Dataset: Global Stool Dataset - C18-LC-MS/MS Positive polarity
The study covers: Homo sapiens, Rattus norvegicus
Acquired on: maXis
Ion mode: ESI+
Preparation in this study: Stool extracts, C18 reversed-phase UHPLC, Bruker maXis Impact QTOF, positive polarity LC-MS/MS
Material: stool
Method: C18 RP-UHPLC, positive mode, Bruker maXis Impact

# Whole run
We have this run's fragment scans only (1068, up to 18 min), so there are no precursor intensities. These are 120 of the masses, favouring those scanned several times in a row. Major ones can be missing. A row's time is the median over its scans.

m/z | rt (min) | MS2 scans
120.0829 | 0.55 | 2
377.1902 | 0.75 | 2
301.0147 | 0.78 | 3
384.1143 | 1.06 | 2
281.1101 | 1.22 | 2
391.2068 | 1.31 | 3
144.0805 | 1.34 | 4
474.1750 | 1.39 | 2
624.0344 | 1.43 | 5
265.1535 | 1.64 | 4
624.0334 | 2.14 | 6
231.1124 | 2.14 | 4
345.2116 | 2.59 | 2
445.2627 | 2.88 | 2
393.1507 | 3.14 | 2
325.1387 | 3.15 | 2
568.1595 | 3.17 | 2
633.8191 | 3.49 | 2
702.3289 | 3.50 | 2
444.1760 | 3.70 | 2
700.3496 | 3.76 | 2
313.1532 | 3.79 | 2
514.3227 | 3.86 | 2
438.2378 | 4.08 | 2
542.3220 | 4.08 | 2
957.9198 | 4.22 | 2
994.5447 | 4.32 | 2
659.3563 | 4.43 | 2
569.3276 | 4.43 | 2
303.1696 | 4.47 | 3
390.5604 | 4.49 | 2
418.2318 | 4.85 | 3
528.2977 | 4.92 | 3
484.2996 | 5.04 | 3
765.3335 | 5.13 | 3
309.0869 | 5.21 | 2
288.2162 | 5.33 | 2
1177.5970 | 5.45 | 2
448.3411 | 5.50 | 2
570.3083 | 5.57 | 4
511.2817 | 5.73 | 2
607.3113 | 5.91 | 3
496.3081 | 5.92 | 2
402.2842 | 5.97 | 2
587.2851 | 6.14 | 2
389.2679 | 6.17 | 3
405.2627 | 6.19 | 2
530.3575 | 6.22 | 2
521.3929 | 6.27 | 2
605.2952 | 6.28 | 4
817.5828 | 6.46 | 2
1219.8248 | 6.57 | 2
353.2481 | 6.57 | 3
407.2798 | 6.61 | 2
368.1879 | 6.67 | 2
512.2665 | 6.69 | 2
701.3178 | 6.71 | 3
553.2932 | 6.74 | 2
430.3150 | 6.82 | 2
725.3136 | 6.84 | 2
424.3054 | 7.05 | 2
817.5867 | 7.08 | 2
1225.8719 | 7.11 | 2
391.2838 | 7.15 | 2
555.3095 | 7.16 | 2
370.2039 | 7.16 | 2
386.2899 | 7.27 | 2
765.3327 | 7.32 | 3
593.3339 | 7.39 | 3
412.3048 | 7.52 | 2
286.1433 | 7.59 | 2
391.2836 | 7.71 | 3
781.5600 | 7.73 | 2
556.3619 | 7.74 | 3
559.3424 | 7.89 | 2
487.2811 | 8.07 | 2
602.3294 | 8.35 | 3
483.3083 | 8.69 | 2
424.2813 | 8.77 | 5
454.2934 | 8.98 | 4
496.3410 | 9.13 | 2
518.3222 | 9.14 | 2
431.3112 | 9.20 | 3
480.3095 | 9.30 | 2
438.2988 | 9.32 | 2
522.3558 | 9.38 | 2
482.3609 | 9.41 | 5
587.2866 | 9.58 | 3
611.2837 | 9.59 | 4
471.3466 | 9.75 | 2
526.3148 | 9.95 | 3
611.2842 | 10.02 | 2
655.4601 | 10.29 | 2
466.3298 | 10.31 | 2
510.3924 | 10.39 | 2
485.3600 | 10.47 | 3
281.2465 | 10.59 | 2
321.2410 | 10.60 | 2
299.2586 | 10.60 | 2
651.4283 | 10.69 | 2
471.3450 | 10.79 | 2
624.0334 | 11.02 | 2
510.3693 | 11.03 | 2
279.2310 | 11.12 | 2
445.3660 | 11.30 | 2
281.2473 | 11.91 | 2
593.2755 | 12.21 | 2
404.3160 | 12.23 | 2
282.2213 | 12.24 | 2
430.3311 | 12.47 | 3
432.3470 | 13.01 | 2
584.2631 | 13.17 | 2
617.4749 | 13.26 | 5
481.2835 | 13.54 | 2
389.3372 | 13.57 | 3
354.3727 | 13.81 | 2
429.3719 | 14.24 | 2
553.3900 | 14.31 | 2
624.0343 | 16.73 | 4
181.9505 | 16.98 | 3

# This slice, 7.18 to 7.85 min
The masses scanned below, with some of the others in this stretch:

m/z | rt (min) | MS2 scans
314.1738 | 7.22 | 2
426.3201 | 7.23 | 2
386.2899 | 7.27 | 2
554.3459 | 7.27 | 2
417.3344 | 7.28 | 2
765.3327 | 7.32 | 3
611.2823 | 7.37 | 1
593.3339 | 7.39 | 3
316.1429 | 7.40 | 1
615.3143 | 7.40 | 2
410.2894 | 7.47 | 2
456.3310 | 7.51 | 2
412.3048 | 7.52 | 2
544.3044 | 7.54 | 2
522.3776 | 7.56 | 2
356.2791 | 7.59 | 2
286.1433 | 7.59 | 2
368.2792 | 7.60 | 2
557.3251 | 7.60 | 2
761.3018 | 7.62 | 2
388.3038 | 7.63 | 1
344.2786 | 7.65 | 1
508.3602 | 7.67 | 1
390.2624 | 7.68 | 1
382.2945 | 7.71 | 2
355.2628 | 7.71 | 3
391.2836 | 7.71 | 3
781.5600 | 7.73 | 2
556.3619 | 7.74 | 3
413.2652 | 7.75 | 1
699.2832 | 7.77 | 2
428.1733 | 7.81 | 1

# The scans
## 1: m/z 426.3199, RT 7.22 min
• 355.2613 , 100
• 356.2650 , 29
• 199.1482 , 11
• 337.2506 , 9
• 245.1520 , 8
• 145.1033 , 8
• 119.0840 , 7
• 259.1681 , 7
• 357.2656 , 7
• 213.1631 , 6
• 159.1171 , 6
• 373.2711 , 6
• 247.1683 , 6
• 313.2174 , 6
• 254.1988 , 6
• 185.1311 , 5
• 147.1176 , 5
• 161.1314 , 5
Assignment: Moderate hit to cholic acid, CC(CCC(=O)O)C1CCC2C3C(O)CC4CC(O)CCC4(C)C3CC(O)C12C; C24H40O5 as [M+NH4]+. The formula is firmer than the structure.
Fragment ions:
373.2711 = C24H37O3+ (2 H2O + NH3 lost)
355.2613 = C24H35O2+
337.2506 = C24H33O+
213.1631 = C16H21+
199.1482 = C15H19+
185.1311 = C14H17+
161.1314 = C12H17+
159.1171 = C12H15+
147.1176 = C11H15+

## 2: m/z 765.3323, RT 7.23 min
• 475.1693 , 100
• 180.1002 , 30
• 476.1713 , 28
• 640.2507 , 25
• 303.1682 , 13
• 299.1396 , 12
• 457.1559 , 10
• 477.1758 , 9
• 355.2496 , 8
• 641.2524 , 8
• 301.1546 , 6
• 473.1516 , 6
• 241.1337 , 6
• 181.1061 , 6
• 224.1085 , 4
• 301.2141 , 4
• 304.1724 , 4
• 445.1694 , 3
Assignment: Ion formula probably C39H49N4O12+. This scan alone may not settle the call. (p = 0.75).
Fragment ions:
457.1559 = C18H25N4O10+
303.1682 = C17H23N2O3+
301.1546 = C17H21N2O3+
299.1396 = C17H19N2O3+
241.1337 = C15H17N2O+
180.1002 = C8H12N4O+•

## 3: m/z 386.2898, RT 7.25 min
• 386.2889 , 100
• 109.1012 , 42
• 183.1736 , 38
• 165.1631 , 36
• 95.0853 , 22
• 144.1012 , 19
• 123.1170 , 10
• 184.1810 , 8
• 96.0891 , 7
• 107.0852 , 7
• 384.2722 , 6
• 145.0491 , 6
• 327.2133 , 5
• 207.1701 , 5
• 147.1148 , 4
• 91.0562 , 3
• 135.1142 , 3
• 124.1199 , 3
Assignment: C21H40NO5+; most likely C21H39NO5 as [M+H]+. No structure assigned. (p = 0.81).
Fragment ions:
386.2889 = C21H40NO5+ (precursor)
183.1736 = C12H23O+
165.1631 = C12H21+
145.0491 = C6H9O4+
144.1012 = C7H14NO2+
123.1170 = C9H15+
109.1012 = C8H13+
107.0852 = C8H11+
95.0853 = C7H11+

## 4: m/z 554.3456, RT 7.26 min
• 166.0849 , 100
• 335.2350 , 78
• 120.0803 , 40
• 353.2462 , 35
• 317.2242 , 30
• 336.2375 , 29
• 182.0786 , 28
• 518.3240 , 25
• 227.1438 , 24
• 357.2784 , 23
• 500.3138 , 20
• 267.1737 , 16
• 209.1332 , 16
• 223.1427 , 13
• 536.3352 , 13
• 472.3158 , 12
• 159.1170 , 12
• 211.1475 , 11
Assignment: C33H48NO6+; most likely C33H47NO6 as [M+H]+. No structure assigned. (p = 0.84).
Fragment ions:
536.3352 = C33H46NO5+ (H2O lost)
518.3240 = C33H44NO4+ (2 H2O lost)
500.3138 = C33H42NO3+ (3 H2O lost)
472.3158 = C29H44O5+•
357.2784 = C24H37O2+ (C9H11NO4 lost)
353.2462 = C24H33O2+
335.2350 = C24H31O+
317.2242 = C24H29+
267.1737 = C19H23O+
227.1438 = C16H19O+
211.1475 = C16H19+
209.1332 = C16H17+
166.0849 = C9H12NO2+
159.1170 = C12H15+
120.0803 = C8H10N+
Chance of each structure for C33H47NO6 [M+H]+:
CC(CCC(=O)NC(Cc1ccccc1)C(=O)O)C1CCC2C3C(=O)CC4CC(O)CCC4(C)C3CC(O)C12C (in silico) (0.20)
other (0.80)

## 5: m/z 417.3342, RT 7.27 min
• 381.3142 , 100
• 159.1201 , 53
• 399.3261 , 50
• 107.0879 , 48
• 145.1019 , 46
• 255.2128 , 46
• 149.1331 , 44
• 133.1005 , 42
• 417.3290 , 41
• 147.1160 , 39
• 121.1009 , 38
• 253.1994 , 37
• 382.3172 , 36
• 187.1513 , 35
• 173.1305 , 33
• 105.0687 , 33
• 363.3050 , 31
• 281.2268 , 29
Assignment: C27H45O3+; most likely C27H48O5 as [M+H-2H2O]+. No structure assigned. (p = 0.81).
Fragment ions:
399.3261 = C27H43O2+ (H2O lost)
381.3142 = C27H41O+ (2 H2O lost)
363.3050 = C27H39+ (3 H2O lost)
149.1331 = C11H17+
147.1160 = C11H15+
145.1019 = C11H13+
133.1005 = C10H13+
121.1009 = C9H13+
105.0687 = C8H9+
Chance of each structure for C27H48O5 [M+H-2H2O]+:
CC(CO)CC(O)CC(C)C1CCC2C3C(O)CC4CC(O)CCC4(C)C3CC(O)C12C (0.06)
Latimerol, CC(CCCC(CO)CO)C1CCC2C3C(O)CC4CC(O)CCC4(C)C3CC(O)C12C (0.05)
5beta-Bufol, CC(CCCC(C)(O)CO)C1CCC2C3C(O)CC4CC(O)CCC4(C)C3CC(O)C12C (0.04)
other (0.85)

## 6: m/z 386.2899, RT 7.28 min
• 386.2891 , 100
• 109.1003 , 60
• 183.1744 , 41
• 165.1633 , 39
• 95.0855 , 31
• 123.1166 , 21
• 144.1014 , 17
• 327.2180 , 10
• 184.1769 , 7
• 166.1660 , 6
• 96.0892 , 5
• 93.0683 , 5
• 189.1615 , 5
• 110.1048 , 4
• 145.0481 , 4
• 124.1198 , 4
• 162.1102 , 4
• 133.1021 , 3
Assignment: C21H40NO5+; most likely C21H39NO5 as [M+H]+. No structure assigned. (p = 0.82).
Fragment ions:
386.2891 = C21H40NO5+ (precursor)
327.2180 = C18H31O5+ (C3H9N lost)
183.1744 = C12H23O+
165.1633 = C12H21+
145.0481 = C6H9O4+
144.1014 = C7H14NO2+
123.1166 = C9H15+
109.1003 = C8H13+
95.0855 = C7H11+

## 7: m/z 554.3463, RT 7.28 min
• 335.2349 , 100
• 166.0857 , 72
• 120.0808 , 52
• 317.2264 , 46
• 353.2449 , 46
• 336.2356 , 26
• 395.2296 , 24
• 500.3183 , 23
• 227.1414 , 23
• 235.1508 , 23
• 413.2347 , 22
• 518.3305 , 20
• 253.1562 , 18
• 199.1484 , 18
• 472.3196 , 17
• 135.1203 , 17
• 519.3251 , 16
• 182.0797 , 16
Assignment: C33H48NO6+; most likely C33H47NO6 as [M+H]+. No structure assigned. (p = 0.83). Likely class: Steroids and steroid derivatives.
Fragment ions:
500.3183 = C33H42NO3+ (3 H2O lost)
472.3196 = C32H42NO2+
395.2296 = C21H33NO6+•
353.2449 = C24H33O2+
335.2349 = C24H31O+
317.2264 = C24H29+
227.1414 = C16H19O+
199.1484 = C15H19+
182.0797 = C9H12NO3+
166.0857 = C9H12NO2+
120.0808 = C8H10N+
Chance of each structure for C33H47NO6 [M+H]+:
CC(CCC(=O)NC(Cc1ccccc1)C(=O)O)C1CCC2C3C(=O)CC4CC(O)CCC4(C)C3CC(O)C12C (in silico) (0.20)
other (0.80)

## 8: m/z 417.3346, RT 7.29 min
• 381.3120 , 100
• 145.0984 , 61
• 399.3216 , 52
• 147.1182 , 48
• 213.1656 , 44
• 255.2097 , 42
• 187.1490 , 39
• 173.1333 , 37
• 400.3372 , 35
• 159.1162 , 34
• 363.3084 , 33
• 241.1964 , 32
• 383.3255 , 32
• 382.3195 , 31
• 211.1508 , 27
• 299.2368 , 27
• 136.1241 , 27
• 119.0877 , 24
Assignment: Composition C27H45O3+; not identified further.

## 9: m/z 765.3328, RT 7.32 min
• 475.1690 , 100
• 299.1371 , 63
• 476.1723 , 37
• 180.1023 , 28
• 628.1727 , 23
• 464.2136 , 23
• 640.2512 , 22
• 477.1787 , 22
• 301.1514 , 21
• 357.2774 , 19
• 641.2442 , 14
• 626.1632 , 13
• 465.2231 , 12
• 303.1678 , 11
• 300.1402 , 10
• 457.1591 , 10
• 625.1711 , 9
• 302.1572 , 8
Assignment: C39H49N4O12+; most likely C39H48N4O12 as [M+H]+. No structure assigned. (p = 0.70).
Fragment ions:
457.1591 = C23H25N2O8+
357.2774 = C24H37O2+
303.1678 = C17H23N2O3+
299.1371 = C17H19N2O3+
180.1023 = C10H14NO2+

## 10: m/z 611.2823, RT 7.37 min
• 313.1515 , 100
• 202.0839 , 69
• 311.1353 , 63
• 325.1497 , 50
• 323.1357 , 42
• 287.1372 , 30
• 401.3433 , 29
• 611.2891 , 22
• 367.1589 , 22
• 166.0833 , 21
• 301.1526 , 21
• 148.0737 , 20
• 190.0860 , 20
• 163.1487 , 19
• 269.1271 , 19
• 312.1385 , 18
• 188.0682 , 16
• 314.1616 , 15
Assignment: C33H40N4NaO6+; most likely C33H40N4O6 as [M+Na]+. No structure assigned. Another ion of the same compound would help confirm this. (p = 0.83).
Fragment ions:
611.2891 = C33H40N4NaO6+ (precursor)
314.1616 = C19H21N3Na+
202.0839 = C10H13NNaO2+
190.0860 = C11H12NO2+
188.0682 = C9H11NNaO2+
166.0833 = C7H13NNaO2+
163.1487 = C12H19+
148.0737 = C7H11NNaO+

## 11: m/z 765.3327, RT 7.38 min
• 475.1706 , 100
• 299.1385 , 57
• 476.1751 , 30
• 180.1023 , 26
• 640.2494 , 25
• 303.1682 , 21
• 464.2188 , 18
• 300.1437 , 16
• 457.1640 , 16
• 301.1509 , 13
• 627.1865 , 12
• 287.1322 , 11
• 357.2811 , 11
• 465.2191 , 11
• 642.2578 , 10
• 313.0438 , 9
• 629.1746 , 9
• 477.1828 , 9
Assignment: C39H49N4O12+; most likely C39H48N4O12 as [M+H]+. No structure assigned. (p = 0.70). Likely class: Tetrapyrroles and derivatives.
Fragment ions:
457.1640 = C28H25O6+
313.0438 = C15H9N2O6+
303.1682 = C17H23N2O3+
301.1509 = C12H21N4O5+
299.1385 = C17H19N2O3+
287.1322 = C10H23O9+
180.1023 = C10H14NO2+

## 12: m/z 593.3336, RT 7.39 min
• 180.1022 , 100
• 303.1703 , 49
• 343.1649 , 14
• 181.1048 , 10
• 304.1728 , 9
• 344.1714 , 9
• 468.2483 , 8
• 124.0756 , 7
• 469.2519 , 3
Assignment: Tentatively Urobilinogen, CCC1=C(C)C(Cc2[nH]c(Cc3[nH]c(CC4NC(=O)C(C)=C4CC)c(C)c3CCC(=O)O)c(CCC(=O)O)c2C)NC1=O (C33H44N4O6, [M+H]+). (p = 0.69).
Fragment ions:
468.2483 = C26H34N3O5+ (C7H11NO lost)
343.1649 = C19H23N2O4+
303.1703 = C17H23N2O3+
180.1022 = C10H14NO2+
124.0756 = C7H10NO+
Chance of each structure for C33H44N4O6 [M+H]+:
Urobilinogen, CCC1=C(C)C(Cc2[nH]c(Cc3[nH]c(CC4NC(=O)C(C)=C4CC)c(C)c3CCC(=O)O)c(CCC(=O)O)c2C)NC1=O (0.69)
CCC1=C(C)C(Cc2[nH]c(Cc3[nH]c(CC4NC(=O)C(CC)=C4C)c(C)c3CCC(=O)O)c(CCC(=O)O)c2C)NC1=O (0.06)
other (0.25)

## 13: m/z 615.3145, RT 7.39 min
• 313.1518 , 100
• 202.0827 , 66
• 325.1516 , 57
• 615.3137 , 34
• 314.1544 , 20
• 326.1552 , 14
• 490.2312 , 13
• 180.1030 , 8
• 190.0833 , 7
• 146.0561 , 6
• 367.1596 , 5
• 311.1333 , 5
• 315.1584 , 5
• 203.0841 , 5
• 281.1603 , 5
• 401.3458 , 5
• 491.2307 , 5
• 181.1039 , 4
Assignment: Comes out with scan 12, and the two masses fit one molecule, C33H44N4O6, as [M+H]+ there and [M+Na]+ here. Likely Urobilinogen, CCC1=C(C)C(Cc2[nH]c(Cc3[nH]c(CC4NC(=O)C(C)=C4CC)c(C)c3CCC(=O)O)c(CCC(=O)O)c2C)NC1=O (C33H44N4O6, [M+Na]+). (p = 0.71).
Fragment ions:
615.3137 = C33H44N4NaO6+ (precursor)
190.0833 = C9H13NNaO2+
146.0561 = C4H8N3O3+
Chance of each structure for C33H44N4O6 [M+Na]+:
Urobilinogen, CCC1=C(C)C(Cc2[nH]c(Cc3[nH]c(CC4NC(=O)C(C)=C4CC)c(C)c3CCC(=O)O)c(CCC(=O)O)c2C)NC1=O (0.71)
CCC1=C(C)C(Cc2[nH]c(Cc3[nH]c(CC4NC(=O)C(CC)=C4C)c(C)c3CCC(=O)O)c(CCC(=O)O)c2C)NC1=O (0.08)
other (0.21)

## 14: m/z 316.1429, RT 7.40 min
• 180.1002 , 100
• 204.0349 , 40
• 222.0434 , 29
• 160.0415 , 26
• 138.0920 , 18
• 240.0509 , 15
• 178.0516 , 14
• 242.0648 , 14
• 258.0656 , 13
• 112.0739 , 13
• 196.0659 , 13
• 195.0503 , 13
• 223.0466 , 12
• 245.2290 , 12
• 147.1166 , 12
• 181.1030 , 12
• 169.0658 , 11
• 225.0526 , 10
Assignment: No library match. No confident formula. Low-mass fragments fit 147.1166 C11H15+, 138.0920 C8H12NO+.

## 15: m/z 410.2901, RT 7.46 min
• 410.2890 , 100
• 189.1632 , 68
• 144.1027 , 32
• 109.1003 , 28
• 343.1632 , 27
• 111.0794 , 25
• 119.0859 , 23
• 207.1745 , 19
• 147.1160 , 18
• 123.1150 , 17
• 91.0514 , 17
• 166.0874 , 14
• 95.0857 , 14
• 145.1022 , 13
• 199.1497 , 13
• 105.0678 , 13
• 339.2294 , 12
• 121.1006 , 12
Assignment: Ion formula probably C23H40NO5+. (p = 0.80).
Fragment ions:
410.2890 = C23H40NO5+ (precursor)
339.2294 = C23H31O2+
207.1745 = C14H23O+
189.1632 = C14H21+
147.1160 = C11H15+
144.1027 = C7H14NO2+
121.1006 = C9H13+
119.0859 = C9H11+
111.0794 = C7H11O+
109.1003 = C8H13+
95.0857 = C7H11+

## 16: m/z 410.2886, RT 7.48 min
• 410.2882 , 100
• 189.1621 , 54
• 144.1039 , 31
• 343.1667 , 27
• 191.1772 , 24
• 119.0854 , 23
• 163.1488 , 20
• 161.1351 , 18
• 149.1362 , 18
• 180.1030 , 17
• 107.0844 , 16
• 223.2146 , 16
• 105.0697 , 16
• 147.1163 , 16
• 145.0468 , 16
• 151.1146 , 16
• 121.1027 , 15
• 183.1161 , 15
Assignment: Ion formula probably C23H40NO5+.

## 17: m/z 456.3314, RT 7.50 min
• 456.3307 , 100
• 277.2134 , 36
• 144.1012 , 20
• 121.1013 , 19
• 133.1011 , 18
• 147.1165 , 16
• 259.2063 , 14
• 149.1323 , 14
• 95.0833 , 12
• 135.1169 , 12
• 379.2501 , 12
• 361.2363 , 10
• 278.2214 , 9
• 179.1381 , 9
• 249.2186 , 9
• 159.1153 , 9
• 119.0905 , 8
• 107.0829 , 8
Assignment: Ion formula probably C25H46NO6+.

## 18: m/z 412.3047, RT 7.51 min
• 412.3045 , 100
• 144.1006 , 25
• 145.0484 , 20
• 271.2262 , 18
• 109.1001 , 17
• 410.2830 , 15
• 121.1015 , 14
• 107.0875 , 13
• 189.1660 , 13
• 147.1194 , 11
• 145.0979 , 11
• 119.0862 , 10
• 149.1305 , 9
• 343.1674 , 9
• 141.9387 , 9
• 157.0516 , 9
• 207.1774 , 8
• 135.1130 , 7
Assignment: Ion formula probably C23H42NO5+.

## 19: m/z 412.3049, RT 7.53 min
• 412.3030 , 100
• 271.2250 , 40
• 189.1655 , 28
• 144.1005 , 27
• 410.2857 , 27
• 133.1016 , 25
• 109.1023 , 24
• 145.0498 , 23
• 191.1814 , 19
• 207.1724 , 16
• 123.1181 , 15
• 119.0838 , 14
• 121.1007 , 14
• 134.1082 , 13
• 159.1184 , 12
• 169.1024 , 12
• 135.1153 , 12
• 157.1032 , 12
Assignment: Ion formula probably C23H42NO5+. This scan alone may not settle the call.

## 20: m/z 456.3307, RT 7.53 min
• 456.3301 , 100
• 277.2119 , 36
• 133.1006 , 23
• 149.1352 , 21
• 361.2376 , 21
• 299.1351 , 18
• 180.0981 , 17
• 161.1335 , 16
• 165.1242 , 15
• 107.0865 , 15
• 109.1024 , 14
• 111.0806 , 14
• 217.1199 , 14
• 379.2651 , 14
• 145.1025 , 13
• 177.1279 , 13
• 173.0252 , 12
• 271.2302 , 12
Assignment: Ion formula probably C25H46NO6+. This scan alone may not settle the call.

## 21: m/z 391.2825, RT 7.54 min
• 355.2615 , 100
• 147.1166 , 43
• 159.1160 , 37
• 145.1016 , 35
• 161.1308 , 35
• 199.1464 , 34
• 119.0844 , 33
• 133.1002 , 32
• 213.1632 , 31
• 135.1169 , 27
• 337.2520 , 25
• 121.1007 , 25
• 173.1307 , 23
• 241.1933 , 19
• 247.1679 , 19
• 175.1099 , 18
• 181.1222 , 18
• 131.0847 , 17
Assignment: C24H39O4+; most likely C24H38O4 as [M+H]+. No structure assigned. (p = 0.79).
Fragment ions:
355.2615 = C24H35O2+ (2 H2O lost)
337.2520 = C24H33O+ (3 H2O lost)
247.1679 = C16H23O2+ (C8H16O2 lost)
241.1933 = C18H25+ (C6H14O4 lost)
213.1632 = C16H21+ (C8H18O4 lost)
199.1464 = C15H19+ (C9H20O4 lost)
181.1222 = C11H17O2+
159.1160 = C12H15+
147.1166 = C11H15+
145.1016 = C11H13+
135.1169 = C10H15+
133.1002 = C10H13+
131.0847 = C10H11+
121.1007 = C9H13+
119.0844 = C9H11+
Chance of each structure:
CC(CCC(=O)O)C1CCC2C3CC(=O)C4CC(O)CCC4(C)C3CCC12C as [M+H]+ (0.16)
3beta,7beta-Dihydroxychol-5-en-24-oic Acid, CC(CCC(=O)O)C1CCC2C3C(O)C=C4CC(O)CCC4(C)C3CCC12C as [M+H]+ (0.06)
Muricholic acid, CC(CCC(=O)O)C1CCC2C3C(O)C(O)C4CC(O)CCC4(C)C3CCC12C as [M+H-H2O]+ (0.04)
12alpha-hydroxy-3-oxo-5beta-cholan-24-oate, CC(CCC(=O)O)C1CCC2C3CCC4CC(=O)CCC4(C)C3CC(O)C12C as [M+H]+ (0.04)
other (0.70)

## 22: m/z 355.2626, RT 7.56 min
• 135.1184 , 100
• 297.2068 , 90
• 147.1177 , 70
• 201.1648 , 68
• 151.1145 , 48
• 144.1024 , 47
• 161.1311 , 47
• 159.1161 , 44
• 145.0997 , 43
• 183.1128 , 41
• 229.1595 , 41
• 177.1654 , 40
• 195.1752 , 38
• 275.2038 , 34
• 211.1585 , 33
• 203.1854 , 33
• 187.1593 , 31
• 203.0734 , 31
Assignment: Comes out with scan 21, and the two masses fit one molecule, C24H38O4, as [M+H]+ there and [M+H-2H2O]+ here. So this ion is probably C24H35O2+.

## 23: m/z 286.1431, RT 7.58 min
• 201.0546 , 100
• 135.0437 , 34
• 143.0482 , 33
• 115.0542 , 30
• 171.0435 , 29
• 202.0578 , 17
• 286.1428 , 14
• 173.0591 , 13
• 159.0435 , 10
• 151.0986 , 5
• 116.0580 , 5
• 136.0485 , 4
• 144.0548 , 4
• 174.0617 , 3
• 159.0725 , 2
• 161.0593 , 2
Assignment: Level 2: Piperine | C17H19NO3 | [M+H]+ | O=C(C=CC=Cc1ccc2c(c1)OCO2)N1CCCCC1.
Fragment ions:
286.1428 = C17H20NO3+ (precursor)
201.0546 = C12H9O3+ (*C(=O)C=CC=Cc1ccc2c(c1)OCO2)
173.0591 = C11H9O2+ (*C=CC=Cc1ccc2c(c1)OCO2)
171.0435 = C11H7O2+ (C6H13NO lost)
159.0435 = C10H7O2+ (C7H13NO lost)
143.0482 = C10H7O+ (C7H13NO2 lost)
135.0437 = C8H7O2+ (C9H13NO lost)
115.0542 = C9H7+ (C8H13NO3 lost)

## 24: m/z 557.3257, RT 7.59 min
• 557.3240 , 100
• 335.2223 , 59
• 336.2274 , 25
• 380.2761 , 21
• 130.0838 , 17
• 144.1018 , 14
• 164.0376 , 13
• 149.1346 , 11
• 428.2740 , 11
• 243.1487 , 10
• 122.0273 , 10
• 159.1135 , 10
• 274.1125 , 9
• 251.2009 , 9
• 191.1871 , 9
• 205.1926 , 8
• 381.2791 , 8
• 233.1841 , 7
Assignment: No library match. No confident formula.

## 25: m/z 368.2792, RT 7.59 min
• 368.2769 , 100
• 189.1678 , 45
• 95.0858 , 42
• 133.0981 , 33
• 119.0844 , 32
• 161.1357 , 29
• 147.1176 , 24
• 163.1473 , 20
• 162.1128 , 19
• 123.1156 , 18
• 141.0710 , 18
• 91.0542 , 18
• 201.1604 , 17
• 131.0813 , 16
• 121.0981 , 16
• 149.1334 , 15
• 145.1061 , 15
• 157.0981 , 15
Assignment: Composition C21H38NO4+; not identified further.

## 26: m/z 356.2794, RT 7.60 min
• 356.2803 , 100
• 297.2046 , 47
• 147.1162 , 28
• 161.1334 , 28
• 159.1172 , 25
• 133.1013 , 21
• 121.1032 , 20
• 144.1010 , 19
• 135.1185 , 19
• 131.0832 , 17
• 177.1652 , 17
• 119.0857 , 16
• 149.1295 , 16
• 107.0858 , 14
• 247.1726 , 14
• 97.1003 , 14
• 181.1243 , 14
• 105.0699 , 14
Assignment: Composition C20H38NO4+; not identified further.

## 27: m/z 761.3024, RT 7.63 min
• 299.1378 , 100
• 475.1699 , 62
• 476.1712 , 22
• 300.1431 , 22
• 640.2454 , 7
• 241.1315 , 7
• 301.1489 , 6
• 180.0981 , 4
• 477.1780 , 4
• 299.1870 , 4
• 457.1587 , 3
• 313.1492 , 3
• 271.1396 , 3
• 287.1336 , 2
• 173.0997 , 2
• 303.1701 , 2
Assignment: Tentatively Bilirubin glucuronide, C=CC1=C(C)C(=Cc2[nH]c(Cc3[nH]c(C=C4NC(=O)C(C)=C4C=C)c(C)c3CCC(=O)O)c(CCC(=O)OC3OC(C(=O)O)C(O)C(O)C3O)c2C)NC1=O or a related isomer (C39H44N4O12, [M+H]+). (p = 0.52).
Fragment ions:
640.2454 = C32H38N3O11+ (C7H7NO lost)
475.1699 = C23H27N2O9+
299.1378 = C17H19N2O3+
241.1315 = C15H17N2O+
180.0981 = C5H14N3O4+
Chance of each structure for C39H44N4O12 [M+H]+:
Bilirubin glucuronide, C=CC1=C(C)C(=Cc2[nH]c(Cc3[nH]c(C=C4NC(=O)C(C)=C4C=C)c(C)c3CCC(=O)O)c(CCC(=O)OC3OC(C(=O)O)C(O)C(O)C3O)c2C)NC1=O (0.23)
mono(glucosyluronic acid)bilirubin, C=CC1=C(C)C(=Cc2[nH]c(Cc3[nH]c(C=C4NC(=O)C(C)=C4C=C)c(C)c3CCC(=O)OC3OC(C(=O)O)C(O)C(O)C3O)c(CCC(=O)O)c2C)NC1=O (0.21)
C=CC1=C(C)C(=Cc2[nH]c(Cc3[nH]c(C=C4NC(=O)C(C)=C4C=C)c(C)c3CCC(=O)O)c(CCC(=O)OC3C(O)C(O)OC(C(=O)O)C3O)c2C)NC1=O (0.03)
C=CC1=C(C)C(=Cc2[nH]c(Cc3[nH]c(C=C4NC(=O)C(C)=C4C=C)c(C)c3CCC(=O)O)c(CCC(=O)OC3C(O)OC(C(=O)O)C(O)C3O)c2C)NC1=O (0.03)
other (0.50)

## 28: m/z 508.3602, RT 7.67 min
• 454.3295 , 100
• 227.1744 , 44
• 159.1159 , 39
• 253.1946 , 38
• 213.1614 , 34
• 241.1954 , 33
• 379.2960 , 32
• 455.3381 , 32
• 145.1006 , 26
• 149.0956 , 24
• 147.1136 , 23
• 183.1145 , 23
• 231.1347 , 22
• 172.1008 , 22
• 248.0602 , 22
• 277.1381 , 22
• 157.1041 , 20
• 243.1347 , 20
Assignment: Ion formula probably C29H50NO6+. Another ion of the same compound would help confirm this.

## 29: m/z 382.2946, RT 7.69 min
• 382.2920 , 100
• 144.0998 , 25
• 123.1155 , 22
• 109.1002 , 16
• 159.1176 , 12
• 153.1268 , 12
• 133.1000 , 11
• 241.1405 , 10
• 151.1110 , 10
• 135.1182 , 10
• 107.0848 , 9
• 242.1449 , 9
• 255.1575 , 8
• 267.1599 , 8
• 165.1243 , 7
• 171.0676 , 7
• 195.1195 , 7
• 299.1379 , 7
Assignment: Ion formula probably C22H40NO4+.

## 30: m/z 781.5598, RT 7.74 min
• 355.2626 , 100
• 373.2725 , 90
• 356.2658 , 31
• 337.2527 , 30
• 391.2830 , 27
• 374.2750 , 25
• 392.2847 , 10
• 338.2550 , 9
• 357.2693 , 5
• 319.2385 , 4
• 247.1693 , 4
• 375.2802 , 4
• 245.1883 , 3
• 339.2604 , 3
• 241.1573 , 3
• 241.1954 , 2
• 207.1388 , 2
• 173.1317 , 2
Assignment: This mass peaks at the same time as that of scan 21, and together they fit one molecule, C24H38O4, as [M+H]+ there and [2M+H]+ here. The ion is then C48H77O8+.
Fragment ions:
391.2830 = C24H39O4+
373.2725 = C24H37O3+
355.2626 = C24H35O2+
337.2527 = C24H33O+

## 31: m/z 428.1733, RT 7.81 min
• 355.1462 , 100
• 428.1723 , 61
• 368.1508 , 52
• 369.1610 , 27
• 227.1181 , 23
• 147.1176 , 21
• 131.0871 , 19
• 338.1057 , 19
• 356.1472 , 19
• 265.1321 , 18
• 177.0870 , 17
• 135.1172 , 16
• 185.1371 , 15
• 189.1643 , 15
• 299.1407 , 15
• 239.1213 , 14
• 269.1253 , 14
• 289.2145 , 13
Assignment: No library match. No confident formula. Losses from the precursor: C2H4O2 to 368.1508. Low-mass fragments fit 147.1176 C11H15+, 135.1172 C10H15+.

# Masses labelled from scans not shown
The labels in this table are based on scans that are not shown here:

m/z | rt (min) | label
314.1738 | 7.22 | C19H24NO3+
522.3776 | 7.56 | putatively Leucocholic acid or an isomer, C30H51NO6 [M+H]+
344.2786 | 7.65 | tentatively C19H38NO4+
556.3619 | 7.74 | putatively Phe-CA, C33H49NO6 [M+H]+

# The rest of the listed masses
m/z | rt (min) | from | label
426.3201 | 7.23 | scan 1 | tentatively cholic acid or an isomer, C24H40O5 [M+NH4]+
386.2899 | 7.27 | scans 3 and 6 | probably C21H39NO5 [M+H]+
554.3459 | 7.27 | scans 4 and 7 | probably C33H47NO6 [M+H]+
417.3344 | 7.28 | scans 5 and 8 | probably C27H48O5 [M+H-2H2O]+
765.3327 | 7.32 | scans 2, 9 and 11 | probably C39H48N4O12 [M+H]+
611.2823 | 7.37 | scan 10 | probably C33H40N4O6 [M+Na]+
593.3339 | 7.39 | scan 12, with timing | probably [M+H]+ of the molecule that gives 615.3143 (likely Urobilinogen)
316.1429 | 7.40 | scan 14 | not assigned
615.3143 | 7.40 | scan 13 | likely Urobilinogen, C33H44N4O6 [M+Na]+
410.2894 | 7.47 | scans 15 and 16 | tentatively C23H40NO5+
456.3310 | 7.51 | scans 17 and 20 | tentatively C25H46NO6+
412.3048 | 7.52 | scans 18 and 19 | tentatively C23H42NO5+
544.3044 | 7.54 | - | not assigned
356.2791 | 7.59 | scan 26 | probably C20H38NO4+
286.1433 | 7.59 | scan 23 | putatively Piperine, C17H19NO3 [M+H]+
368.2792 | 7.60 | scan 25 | probably C21H38NO4+
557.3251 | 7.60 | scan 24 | not assigned
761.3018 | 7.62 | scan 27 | tentatively Bilirubin glucuronide or an isomer, C39H44N4O12 [M+H]+
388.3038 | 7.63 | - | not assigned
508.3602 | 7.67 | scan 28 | tentatively C29H50NO6+
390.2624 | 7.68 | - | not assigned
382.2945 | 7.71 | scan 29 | tentatively C22H40NO4+
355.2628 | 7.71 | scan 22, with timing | probably [M+H-2H2O]+ of the molecule that gives 391.2836 (C24H38O4)
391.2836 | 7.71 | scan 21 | probably C24H38O4 [M+H]+
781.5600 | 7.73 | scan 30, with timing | probably [2M+H]+ of the molecule that gives 391.2836 (C24H38O4)
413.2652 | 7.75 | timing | probably [M+Na]+ of the molecule that gives 391.2836 (C24H38O4)
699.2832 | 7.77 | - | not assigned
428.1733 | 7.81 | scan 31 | not assigned

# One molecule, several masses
- At 7.40 min, 2 masses probably come from one molecule, likely Urobilinogen (C33H44N4O6): 615.3143 [M+Na]+ and 593.3339 [M+H]+.
- At 7.71 min, 4 masses probably come from one molecule, C24H38O4: 391.2836 [M+H]+, 413.2652 [M+Na]+, 355.2628 [M+H-2H2O]+ and 781.5600 [2M+H]+.